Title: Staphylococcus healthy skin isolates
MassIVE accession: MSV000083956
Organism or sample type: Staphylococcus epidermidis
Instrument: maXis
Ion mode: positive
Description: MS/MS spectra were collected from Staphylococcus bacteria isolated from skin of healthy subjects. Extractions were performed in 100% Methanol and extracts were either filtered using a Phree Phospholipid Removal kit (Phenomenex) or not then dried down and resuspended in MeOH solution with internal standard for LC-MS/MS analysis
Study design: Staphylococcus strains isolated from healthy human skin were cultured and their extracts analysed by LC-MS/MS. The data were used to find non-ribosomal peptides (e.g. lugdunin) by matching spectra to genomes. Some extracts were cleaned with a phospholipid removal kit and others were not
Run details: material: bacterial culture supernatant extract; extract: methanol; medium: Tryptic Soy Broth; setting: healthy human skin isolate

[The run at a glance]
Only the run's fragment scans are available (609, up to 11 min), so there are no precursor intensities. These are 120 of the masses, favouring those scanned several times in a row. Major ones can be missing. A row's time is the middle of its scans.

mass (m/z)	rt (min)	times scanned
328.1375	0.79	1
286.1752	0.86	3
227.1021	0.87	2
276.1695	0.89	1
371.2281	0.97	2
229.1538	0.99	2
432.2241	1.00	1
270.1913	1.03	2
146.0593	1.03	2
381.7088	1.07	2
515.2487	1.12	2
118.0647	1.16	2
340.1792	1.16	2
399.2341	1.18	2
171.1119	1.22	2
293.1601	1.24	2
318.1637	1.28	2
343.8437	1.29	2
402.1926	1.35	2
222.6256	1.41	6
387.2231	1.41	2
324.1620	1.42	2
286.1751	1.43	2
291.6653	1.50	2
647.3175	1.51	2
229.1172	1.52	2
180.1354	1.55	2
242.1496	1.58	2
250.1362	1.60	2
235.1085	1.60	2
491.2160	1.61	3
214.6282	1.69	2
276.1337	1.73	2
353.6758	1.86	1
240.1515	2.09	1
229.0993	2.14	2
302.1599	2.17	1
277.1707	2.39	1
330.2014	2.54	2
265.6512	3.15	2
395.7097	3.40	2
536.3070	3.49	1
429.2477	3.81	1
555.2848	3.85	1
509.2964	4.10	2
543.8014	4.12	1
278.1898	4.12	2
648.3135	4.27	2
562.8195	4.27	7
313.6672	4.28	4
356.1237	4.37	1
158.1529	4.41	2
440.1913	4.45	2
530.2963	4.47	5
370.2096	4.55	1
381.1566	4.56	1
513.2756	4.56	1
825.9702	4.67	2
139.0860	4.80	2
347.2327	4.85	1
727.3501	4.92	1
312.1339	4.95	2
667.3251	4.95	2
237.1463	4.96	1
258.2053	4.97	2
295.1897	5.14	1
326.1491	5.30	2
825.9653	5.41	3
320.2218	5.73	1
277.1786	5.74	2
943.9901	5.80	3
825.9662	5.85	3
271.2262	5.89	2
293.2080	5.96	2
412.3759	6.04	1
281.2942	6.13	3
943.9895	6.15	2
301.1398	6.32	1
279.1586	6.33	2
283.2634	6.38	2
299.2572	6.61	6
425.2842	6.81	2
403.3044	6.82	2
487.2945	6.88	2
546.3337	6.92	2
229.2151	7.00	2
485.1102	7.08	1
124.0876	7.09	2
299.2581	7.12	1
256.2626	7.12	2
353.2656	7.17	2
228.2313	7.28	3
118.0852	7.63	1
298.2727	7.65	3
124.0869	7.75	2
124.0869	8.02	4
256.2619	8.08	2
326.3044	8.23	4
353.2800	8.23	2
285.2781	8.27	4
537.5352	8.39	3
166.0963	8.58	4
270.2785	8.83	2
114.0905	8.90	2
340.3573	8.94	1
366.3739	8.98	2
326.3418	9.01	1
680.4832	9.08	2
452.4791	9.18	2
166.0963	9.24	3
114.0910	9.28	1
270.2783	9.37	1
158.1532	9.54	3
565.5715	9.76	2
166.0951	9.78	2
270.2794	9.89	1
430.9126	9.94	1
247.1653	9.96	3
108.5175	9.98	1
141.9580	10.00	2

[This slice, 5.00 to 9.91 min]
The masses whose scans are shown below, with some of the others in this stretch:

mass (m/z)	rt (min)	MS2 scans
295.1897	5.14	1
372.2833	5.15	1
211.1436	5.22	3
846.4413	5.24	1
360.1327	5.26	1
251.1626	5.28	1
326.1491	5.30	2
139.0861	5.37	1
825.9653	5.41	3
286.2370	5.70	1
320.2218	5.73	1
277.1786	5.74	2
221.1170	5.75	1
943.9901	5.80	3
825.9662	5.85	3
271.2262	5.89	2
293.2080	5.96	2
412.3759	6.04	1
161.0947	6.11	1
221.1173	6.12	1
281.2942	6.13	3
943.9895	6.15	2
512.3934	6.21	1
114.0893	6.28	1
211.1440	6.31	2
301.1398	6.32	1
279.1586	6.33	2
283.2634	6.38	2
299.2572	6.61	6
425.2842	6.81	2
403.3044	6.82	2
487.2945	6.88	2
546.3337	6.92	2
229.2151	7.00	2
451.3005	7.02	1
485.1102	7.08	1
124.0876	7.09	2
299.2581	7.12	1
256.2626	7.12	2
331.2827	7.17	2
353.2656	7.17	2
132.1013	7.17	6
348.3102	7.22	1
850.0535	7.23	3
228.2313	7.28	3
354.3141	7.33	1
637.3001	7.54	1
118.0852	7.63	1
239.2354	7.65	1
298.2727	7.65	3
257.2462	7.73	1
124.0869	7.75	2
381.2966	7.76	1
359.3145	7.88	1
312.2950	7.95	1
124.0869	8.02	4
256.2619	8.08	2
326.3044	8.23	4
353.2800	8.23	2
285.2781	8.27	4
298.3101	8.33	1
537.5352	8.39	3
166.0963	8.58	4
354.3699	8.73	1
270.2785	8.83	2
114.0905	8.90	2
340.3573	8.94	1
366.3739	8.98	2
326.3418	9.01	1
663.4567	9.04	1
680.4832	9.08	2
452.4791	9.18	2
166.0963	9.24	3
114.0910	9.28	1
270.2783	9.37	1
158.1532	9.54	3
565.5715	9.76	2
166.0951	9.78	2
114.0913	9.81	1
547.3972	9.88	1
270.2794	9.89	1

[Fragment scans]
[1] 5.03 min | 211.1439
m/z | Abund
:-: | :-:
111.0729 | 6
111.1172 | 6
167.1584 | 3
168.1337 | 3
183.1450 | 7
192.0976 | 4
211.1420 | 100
Ion formula C11H19N2O2+; adduct and structure open. This scan alone may not settle the call.

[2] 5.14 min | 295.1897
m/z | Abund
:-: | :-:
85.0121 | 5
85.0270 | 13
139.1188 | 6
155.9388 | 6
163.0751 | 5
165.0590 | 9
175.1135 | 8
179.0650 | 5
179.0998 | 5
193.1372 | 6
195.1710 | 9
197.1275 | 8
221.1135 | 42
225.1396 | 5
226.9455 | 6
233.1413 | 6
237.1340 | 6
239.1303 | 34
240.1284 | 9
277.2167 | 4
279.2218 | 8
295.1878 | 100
Best ion formula, uncertain: C17H27O4+.

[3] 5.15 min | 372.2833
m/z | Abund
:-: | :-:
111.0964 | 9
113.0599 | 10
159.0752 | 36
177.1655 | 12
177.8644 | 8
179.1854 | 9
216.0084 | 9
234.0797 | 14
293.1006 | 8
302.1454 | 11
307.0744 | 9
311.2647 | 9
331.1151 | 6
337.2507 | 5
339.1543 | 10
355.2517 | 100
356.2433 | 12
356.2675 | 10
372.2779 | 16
Best ion formula, uncertain: C19H38N3O4+. This scan alone may not settle the call.

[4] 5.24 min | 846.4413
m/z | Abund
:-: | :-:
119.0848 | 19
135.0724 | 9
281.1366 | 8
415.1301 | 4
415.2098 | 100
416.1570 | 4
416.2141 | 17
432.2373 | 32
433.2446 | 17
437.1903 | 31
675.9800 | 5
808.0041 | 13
Best ion formula, uncertain: C48H64NO12+. This ion alone may not settle the call. Confidence 0.71.
Peaks:
- 433.2446 C21H37O9+
- 432.2373 C24H34NO6+
- 416.1570 C18H26NO10+
- 415.1301 C29H19O3+
- 281.1366 C15H21O5+
- 119.0848 C9H11+

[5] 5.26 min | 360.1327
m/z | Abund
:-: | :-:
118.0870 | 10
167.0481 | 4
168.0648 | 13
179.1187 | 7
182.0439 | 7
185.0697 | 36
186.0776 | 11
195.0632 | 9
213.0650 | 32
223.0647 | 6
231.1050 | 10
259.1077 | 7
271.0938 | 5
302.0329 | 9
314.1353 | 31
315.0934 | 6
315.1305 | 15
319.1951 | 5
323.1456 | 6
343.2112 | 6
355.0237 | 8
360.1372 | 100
[M+H]+ of C21H17N3O3; best candidate, uncertain: O=C(NC(Cc1ccccc1)C(=O)O)c1nccc2c1[nH]c1ccccc12. Confidence 0.69. Class: Carboxylic acids and derivatives. This scan alone may not settle the call.
Peaks:
- 360.1372 C21H18N3O3+ precursor
- 213.0650 C12H9N2O2+
- 185.0697 C11H9N2O+
- 168.0648 C8H10NO3+
- 167.0481 C12H7O+
Chance of each structure for C21H17N3O3 [M+H]+:
- O=C(NC(Cc1ccccc1)C(=O)O)c1nccc2c1[nH]c1ccccc12 69%
- O=C(NC(Cc1ccccc1)C(=O)O)c1cc2c(cn1)[nH]c1ccccc12 6%
- other 25%

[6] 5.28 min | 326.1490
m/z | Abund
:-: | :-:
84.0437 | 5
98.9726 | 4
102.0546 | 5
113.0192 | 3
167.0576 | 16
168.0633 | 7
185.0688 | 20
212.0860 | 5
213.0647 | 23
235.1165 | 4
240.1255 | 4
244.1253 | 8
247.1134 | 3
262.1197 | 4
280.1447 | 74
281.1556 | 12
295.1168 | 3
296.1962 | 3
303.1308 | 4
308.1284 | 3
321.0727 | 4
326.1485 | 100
Likely formula C18H19N3O3 ([M+H]+, ion C18H20N3O3+). Confidence 0.78.
Peaks:
- 326.1485 C18H20N3O3+ precursor
- 280.1447 C17H18N3O+ (loss of CH2O2)
- 213.0647 C12H9N2O2+
- 185.0688 C11H9N2O+
- 102.0546 C4H8NO2+
- 84.0437 C4H6NO+

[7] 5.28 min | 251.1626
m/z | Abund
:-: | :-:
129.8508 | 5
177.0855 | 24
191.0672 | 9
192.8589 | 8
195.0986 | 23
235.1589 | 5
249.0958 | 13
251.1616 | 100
Best ion formula, uncertain: C15H23O3+. This scan alone may not settle the call.

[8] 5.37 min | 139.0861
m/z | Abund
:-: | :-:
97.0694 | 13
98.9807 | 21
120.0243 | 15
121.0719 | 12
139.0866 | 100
Best ion formula, uncertain: C7H11N2O+.

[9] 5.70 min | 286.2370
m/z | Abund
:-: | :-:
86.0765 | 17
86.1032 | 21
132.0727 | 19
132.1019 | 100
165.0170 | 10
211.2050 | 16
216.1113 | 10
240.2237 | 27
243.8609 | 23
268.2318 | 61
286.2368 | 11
Best ion formula, uncertain: C16H32NO3+. Some main peaks are unassigned, so the spectrum may be mixed.

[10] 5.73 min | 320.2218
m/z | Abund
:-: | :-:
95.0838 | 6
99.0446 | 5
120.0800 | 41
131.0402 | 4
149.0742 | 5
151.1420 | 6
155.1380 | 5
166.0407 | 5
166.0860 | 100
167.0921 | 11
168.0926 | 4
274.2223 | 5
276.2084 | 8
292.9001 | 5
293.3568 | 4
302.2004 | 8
[M+H]+ of C19H29NO3. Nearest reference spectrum Phe-C10:0, CCCCCCCCCC(=O)NC(Cc1ccccc1)C(=O)O; the fit is partial, so an isomer is as likely.
Peaks:
- 166.0860 C9H12NO2+
- 120.0800 C8H10N+
- 95.0838 C7H11+

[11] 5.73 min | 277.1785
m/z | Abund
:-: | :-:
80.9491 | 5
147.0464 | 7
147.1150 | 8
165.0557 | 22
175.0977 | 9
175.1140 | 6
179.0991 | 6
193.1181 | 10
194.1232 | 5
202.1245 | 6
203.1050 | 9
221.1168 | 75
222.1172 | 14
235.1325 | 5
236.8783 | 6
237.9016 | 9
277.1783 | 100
Best ion formula, uncertain: C17H25O3+. Confidence 0.61.
Peaks:
- 277.1783 C17H25O3+ precursor
- 235.1325 C14H19O3+ (loss of C3H6)
- 221.1168 C13H17O3+ (loss of C4H8)
- 203.1050 C13H15O2+ (loss of C4H10O)
- 165.0557 C9H9O3+
- 147.1150 C11H15+

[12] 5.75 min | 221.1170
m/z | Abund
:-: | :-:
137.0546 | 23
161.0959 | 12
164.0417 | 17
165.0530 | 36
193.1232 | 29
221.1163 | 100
Likely formula C13H16O3 ([M+H]+, ion C13H17O3+). Confidence 0.73.
Peaks:
- 221.1163 C13H17O3+ precursor
- 193.1232 C12H17O2+ (loss of CO)
- 165.0530 C9H9O3+ (loss of C4H8)
- 161.0959 C11H13O+ (loss of C2H4O2)
Chance of each structure for C13H16O3 [M+H]+:
- 6-[(1E,5E)-hepta-1,5-dienyl]-4-methoxypyran-2-one, CC=CCCC=Cc1cc(OC)cc(=O)o1 4%
- COc1cc(C=O)cc(O)c1CC=C(C)C (in silico) 4%
- COC(=O)c1ccc(O)c(CC=C(C)C)c1 3%
- other 89%

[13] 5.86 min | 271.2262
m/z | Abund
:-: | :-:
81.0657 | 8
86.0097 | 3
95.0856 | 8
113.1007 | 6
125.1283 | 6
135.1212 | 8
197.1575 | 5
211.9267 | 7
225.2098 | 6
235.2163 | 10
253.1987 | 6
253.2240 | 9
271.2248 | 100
Best ion formula, uncertain: C16H31O3+. This scan alone may not settle the call.

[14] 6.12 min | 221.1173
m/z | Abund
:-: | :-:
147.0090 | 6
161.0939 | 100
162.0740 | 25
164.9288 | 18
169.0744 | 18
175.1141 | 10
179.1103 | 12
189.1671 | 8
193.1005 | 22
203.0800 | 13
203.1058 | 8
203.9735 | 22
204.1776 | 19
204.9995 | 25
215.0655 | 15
Ion formula C13H17O3+; adduct and structure open. This scan alone may not settle the call. Some main peaks are unassigned, so the spectrum may be mixed.

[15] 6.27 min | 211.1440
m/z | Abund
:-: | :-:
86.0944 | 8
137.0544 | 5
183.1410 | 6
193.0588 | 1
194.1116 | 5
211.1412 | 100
Ion formula C11H19N2O2+; adduct and structure open. This scan alone may not settle the call.

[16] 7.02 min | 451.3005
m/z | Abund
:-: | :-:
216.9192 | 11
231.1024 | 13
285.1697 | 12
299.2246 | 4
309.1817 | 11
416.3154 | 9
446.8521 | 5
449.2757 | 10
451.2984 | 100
Best ion formula, uncertain: C24H44NaO6+. This ion alone may not settle the call.

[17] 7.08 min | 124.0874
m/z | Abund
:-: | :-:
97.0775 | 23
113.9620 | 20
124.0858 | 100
Best ion formula, uncertain: C6H10N3+. This scan alone may not settle the call. Confidence 0.69.
Peaks:
- 124.0858 C6H10N3+ precursor
- 97.0775 C5H9N2+ (loss of HCN)

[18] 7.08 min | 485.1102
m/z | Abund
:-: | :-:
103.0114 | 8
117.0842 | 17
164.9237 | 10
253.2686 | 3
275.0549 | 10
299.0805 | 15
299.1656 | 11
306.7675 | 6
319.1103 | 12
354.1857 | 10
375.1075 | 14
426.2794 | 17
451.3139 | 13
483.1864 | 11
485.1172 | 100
Best ion formula, uncertain: C23H21F3N2NaO3S+. This ion alone may not settle the call.

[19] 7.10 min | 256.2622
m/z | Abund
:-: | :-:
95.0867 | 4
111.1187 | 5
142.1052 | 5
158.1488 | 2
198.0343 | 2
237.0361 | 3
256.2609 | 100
Best ion formula, uncertain: C16H34NO+. This scan alone may not settle the call.

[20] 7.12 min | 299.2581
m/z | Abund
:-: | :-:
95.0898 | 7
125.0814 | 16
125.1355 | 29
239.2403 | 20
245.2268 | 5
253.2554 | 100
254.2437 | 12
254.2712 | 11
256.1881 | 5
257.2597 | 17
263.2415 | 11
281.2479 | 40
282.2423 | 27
Likely formula C18H34O3 ([M+H]+, ion C18H35O3+). Some main peaks are unassigned, so the spectrum may be mixed.

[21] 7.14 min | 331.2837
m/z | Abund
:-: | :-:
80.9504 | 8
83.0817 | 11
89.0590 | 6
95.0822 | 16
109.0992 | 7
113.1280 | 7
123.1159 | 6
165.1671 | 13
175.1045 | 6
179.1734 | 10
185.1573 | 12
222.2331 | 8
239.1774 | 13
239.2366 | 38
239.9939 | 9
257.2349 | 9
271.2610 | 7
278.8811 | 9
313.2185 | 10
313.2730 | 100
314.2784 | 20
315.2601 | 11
Probably MG 16:0, C19H38O4, as [M+H]+. Confidence 0.77.
Peaks:
- 313.2730 C19H37O3+ (loss of H2O)
- 271.2610 C17H35O2+ (loss of C2H4O2)
- 239.2366 C16H31O+ (loss of C3H8O3)
- 123.1159 C9H15+
- 109.0992 C8H13+

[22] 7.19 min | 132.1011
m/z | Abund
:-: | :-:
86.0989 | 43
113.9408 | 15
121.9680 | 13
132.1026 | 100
Ion formula C6H14NO2+; adduct and structure open.

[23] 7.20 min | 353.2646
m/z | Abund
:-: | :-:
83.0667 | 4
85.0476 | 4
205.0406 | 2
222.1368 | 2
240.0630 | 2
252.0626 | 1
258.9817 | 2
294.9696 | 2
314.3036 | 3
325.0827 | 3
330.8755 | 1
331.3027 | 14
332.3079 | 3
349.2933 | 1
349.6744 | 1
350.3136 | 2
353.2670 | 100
Comes out with scan 21, and together they fit one molecule, C19H38O4, as [M+H]+ there and [M+Na]+ here. That would make the ion C19H38NaO4+.

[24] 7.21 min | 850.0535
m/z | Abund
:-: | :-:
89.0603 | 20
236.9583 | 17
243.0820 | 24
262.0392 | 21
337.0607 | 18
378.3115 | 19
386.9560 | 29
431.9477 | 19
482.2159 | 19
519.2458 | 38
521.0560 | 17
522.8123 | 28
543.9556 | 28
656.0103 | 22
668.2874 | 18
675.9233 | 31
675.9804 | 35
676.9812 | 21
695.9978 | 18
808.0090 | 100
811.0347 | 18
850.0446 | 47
Precursor loses C3H6 to 808.0090. Low-mass fragments fit 89.0603 C4H9O2+. Often a marker: 89.0603 (polyethylene glycol unit); isomers are possible.

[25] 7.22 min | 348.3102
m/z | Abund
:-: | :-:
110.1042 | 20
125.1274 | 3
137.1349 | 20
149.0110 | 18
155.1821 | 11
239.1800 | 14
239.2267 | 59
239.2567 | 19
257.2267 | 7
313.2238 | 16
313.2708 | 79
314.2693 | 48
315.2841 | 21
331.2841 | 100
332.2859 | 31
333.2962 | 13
Comes out with scan 21, and together they fit one molecule, C19H38O4, as [M+H]+ there and [M+NH4]+ here. So this ion is probably C19H42NO4+.

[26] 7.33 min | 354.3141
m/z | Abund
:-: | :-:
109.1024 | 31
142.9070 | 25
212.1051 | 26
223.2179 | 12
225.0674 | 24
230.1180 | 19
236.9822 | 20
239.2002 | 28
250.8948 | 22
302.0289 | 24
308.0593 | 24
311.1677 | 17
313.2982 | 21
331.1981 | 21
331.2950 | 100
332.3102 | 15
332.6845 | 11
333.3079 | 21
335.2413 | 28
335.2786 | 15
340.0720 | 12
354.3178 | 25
Low-mass fragments fit 109.1024 C8H13+.

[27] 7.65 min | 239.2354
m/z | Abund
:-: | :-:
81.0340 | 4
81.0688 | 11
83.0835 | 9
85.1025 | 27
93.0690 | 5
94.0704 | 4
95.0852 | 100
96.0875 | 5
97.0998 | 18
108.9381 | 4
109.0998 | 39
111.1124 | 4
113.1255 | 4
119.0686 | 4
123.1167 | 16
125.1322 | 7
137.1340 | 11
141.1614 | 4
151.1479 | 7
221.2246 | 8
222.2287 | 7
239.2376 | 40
Ion formula C16H31O+; adduct and structure open. Confidence 1.00. Class: Fatty Acyls.
Peaks:
- 239.2376 C16H31O+ precursor
- 221.2246 C16H29+ (loss of H2O)
- 151.1479 C11H19+ (loss of C5H12O)
- 137.1340 C10H17+
- 125.1322 C9H17+
- 123.1167 C9H15+
- 109.0998 C8H13+
- 97.0998 C7H13+
- 95.0852 C7H11+
- 93.0690 C7H9+
- 85.1025 C6H13+
- 83.0835 C6H11+
- 81.0688 C6H9+

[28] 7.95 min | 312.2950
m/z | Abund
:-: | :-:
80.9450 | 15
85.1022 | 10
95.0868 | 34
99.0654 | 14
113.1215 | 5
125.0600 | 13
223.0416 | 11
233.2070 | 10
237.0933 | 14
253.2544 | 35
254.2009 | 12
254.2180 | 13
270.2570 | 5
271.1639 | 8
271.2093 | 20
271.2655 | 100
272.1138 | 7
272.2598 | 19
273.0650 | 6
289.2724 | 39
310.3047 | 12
Low-mass fragments fit 95.0868 C7H11+, 85.1022 C6H13+.

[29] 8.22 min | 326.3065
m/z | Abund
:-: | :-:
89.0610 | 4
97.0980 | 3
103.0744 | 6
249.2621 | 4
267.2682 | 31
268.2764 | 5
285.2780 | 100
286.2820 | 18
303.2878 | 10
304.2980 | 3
Ion formula C20H40NO2+; adduct and structure open. Confidence 0.95.
Peaks:
- 285.2780 C18H37O2+ (loss of C2H3N)
- 267.2682 C18H35O+ (loss of C2H5NO)
- 103.0744 C5H11O2+

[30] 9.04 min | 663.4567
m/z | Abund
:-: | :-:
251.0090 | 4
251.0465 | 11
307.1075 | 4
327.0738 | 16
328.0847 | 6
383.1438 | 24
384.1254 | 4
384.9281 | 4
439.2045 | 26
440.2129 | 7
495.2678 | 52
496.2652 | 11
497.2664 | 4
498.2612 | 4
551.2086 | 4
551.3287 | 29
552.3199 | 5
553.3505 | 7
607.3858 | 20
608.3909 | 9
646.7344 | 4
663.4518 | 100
C42H63O4P, [M+H]+: Tris(2,4-di-tert-butylphenyl)phosphate or an isomer (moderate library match). CC(C)(C)c1ccc(OP(=O)(Oc2ccc(C(C)(C)C)cc2C(C)(C)C)Oc2ccc(C(C)(C)C)cc2C(C)(C)C)c(C(C)(C)C)c1. Compound class: Organic phosphoric acids and derivatives.
Peaks:
- 663.4518 C42H64O4P+ precursor
- 551.3287 C34H48O4P+
- 495.2678 C30H40O4P+
- 439.2045 C26H32O4P+
- 383.1438 C22H24O4P+
- 327.0738 C18H16O4P+

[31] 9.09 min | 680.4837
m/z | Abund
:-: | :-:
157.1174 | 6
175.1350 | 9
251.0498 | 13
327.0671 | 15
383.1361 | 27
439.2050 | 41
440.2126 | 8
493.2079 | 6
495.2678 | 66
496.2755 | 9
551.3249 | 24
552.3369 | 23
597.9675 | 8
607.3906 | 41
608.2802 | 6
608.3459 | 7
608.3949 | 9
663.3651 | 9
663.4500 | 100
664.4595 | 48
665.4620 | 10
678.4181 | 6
Appears at about the same time as scan 30, and the two masses fit one molecule, C42H63O4P, as [M+H]+ there and [M+NH4]+ here. Likely Tris(2,4-di-tert-butylphenyl)phosphate, CC(C)(C)c1ccc(OP(=O)(Oc2ccc(C(C)(C)C)cc2C(C)(C)C)Oc2ccc(C(C)(C)C)cc2C(C)(C)C)c(C(C)(C)C)c1 (C42H63O4P, [M+NH4]+). Confidence 0.77. Class: Organic phosphoric acids and derivatives.
Peaks:
- 663.4500 C42H64O4P+ (loss of NH3)
- 607.3906 C38H56O4P+ (loss of C4H11N)
- 551.3249 C34H48O4P+
- 495.2678 C30H40O4P+
- 439.2050 C26H32O4P+
- 383.1361 C22H24O4P+
Chance of each structure for C42H63O4P [M+NH4]+:
- Tris(2,4-di-tert-butylphenyl)phosphate, CC(C)(C)c1ccc(OP(=O)(Oc2ccc(C(C)(C)C)cc2C(C)(C)C)Oc2ccc(C(C)(C)C)cc2C(C)(C)C)c(C(C)(C)C)c1 77%
- other 23%

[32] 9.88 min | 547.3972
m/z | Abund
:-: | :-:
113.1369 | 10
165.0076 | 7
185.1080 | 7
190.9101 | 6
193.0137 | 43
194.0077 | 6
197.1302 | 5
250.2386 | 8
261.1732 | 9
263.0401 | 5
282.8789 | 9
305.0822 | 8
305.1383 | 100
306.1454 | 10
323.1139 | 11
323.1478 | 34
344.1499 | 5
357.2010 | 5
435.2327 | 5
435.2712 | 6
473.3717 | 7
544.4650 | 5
Likely formula C33H54O6 ([M+H]+, ion C33H55O6+). Confidence 0.91. Class: Benzene and substituted derivatives.
Peaks:
- 435.2712 C25H39O6+
- 323.1478 C17H23O6+
- 305.1383 C17H21O5+
- 197.1302 C15H17+
- 193.0137 C9H5O5+
Chance of each structure for C33H54O6 [M+H]+:
- Tris(2-ethylhexyl)trimellitate, CCCCC(CC)COC(=O)c1ccc(C(=O)OCC(CC)CCCC)c(C(=O)OCC(CC)CCCC)c1 22%
- trioctyl benzene-1,2,4-tricarboxylate, CCCCCCCCOC(=O)c1ccc(C(=O)OCCCCCCCC)c(C(=O)OCCCCCCCC)c1 14%
- tris(2-methylheptyl) benzene-1,2,4-tricarboxylate, CCCCCC(C)COC(=O)c1ccc(C(=O)OCC(C)CCCCC)c(C(=O)OCC(C)CCCCC)c1 14%
- CCCCCC(C)COC(=O)c1ccc(C(=O)OCCC(C)CCCC)c(C(=O)OCCCCC(C)CC)c1 4%
- other 46%

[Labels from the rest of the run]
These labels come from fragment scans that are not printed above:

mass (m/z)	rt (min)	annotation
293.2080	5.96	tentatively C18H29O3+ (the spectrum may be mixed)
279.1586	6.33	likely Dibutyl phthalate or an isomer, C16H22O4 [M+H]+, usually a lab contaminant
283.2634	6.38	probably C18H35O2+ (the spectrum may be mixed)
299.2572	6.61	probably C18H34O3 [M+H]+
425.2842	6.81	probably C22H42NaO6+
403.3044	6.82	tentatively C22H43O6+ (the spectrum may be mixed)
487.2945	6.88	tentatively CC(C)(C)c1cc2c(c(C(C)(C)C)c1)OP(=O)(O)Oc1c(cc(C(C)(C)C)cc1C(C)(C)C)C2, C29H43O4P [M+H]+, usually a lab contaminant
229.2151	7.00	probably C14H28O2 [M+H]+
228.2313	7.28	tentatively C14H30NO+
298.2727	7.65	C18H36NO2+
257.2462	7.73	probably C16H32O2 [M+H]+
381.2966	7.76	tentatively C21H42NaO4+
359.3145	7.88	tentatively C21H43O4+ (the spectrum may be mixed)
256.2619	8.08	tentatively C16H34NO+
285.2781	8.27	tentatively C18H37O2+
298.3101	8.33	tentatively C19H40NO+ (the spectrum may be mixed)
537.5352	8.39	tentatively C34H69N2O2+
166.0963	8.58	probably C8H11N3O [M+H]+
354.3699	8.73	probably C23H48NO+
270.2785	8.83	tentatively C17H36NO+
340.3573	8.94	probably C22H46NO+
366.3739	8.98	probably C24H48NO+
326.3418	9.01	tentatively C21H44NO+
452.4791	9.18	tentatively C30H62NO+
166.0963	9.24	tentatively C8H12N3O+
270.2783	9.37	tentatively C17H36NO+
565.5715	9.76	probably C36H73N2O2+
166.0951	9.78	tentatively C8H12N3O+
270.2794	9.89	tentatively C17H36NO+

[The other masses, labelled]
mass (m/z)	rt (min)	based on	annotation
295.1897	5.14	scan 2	tentatively C17H27O4+
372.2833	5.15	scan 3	tentatively C19H38N3O4+
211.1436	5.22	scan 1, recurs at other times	probably C11H19N2O2+ (perhaps background, or a peak's tail)
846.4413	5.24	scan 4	tentatively C48H64NO12+
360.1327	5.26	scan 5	tentatively O=C(NC(Cc1ccccc1)C(=O)O)c1nccc2c1[nH]c1ccccc12, C21H17N3O3 [M+H]+
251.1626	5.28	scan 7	tentatively C15H23O3+
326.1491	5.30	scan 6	probably C18H19N3O3 [M+H]+
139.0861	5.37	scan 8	tentatively C7H11N2O+
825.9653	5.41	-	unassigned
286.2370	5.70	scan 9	tentatively C16H32NO3+ (the spectrum may be mixed)
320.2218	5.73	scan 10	tentatively Phe-C10:0 or an isomer, C19H29NO3 [M+H]+
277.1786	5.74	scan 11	tentatively C17H25O3+
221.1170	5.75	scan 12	probably C13H16O3 [M+H]+
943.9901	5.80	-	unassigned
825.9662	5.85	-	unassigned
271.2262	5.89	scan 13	tentatively C16H31O3+
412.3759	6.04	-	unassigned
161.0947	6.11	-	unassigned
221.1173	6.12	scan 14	probably C13H17O3+ (the spectrum may be mixed)
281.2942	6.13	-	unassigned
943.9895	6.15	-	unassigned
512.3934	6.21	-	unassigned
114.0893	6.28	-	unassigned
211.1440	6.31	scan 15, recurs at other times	probably C11H19N2O2+ (perhaps background, or a peak's tail)
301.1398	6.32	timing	probably [M+Na]+ of the molecule that gives 279.1586 (likely Dibutyl phthalate or an isomer), usually a lab contaminant
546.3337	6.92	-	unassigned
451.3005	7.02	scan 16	tentatively C24H44NaO6+
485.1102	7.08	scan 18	tentatively C23H21F3N2NaO3S+
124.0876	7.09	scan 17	tentatively C6H10N3+
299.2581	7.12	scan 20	probably C18H34O3 [M+H]+ (the spectrum may be mixed)
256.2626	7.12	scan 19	tentatively C16H34NO+
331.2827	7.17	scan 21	likely MG 16:0, C19H38O4 [M+H]+
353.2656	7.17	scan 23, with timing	probably [M+Na]+ of the molecule that gives 331.2827 (likely MG 16:0)
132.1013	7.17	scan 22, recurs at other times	probably C6H14NO2+ (perhaps background, or a peak's tail)
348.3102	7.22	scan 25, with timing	probably [M+NH4]+ of the molecule that gives 331.2827 (likely MG 16:0)
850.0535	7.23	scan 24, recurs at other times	unassigned (perhaps background, or a peak's tail)
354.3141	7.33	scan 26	unassigned
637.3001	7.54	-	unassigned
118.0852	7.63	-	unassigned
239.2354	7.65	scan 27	C16H31O+
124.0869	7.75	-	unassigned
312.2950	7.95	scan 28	unassigned
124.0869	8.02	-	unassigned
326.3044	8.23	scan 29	C20H40NO2+
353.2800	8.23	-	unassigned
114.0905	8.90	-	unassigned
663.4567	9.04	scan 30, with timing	probably [M+H]+ of the molecule that gives 680.4832 (likely Tris(2,4-di-tert-butylphenyl)phosphate), usually a lab contaminant
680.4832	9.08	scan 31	likely Tris(2,4-di-tert-butylphenyl)phosphate, C42H63O4P [M+NH4]+, usually a lab contaminant
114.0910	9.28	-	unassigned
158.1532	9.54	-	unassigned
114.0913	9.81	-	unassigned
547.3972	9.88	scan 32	probably C33H54O6 [M+H]+

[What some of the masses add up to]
- At 6.33 min, 2 masses probably come from one molecule, likely Dibutyl phthalate or an isomer (C16H22O4), usually a lab contaminant: 279.1586 [M+H]+ and 301.1398 [M+Na]+.
- At 7.17 min, 3 masses probably come from one molecule, likely MG 16:0 (C19H38O4): 331.2827 [M+H]+, 353.2656 [M+Na]+ and 348.3102 [M+NH4]+.
- At 9.08 min, 2 masses probably come from one molecule, likely Tris(2,4-di-tert-butylphenyl)phosphate (C42H63O4P), usually a lab contaminant: 680.4832 [M+NH4]+ and 663.4567 [M+H]+.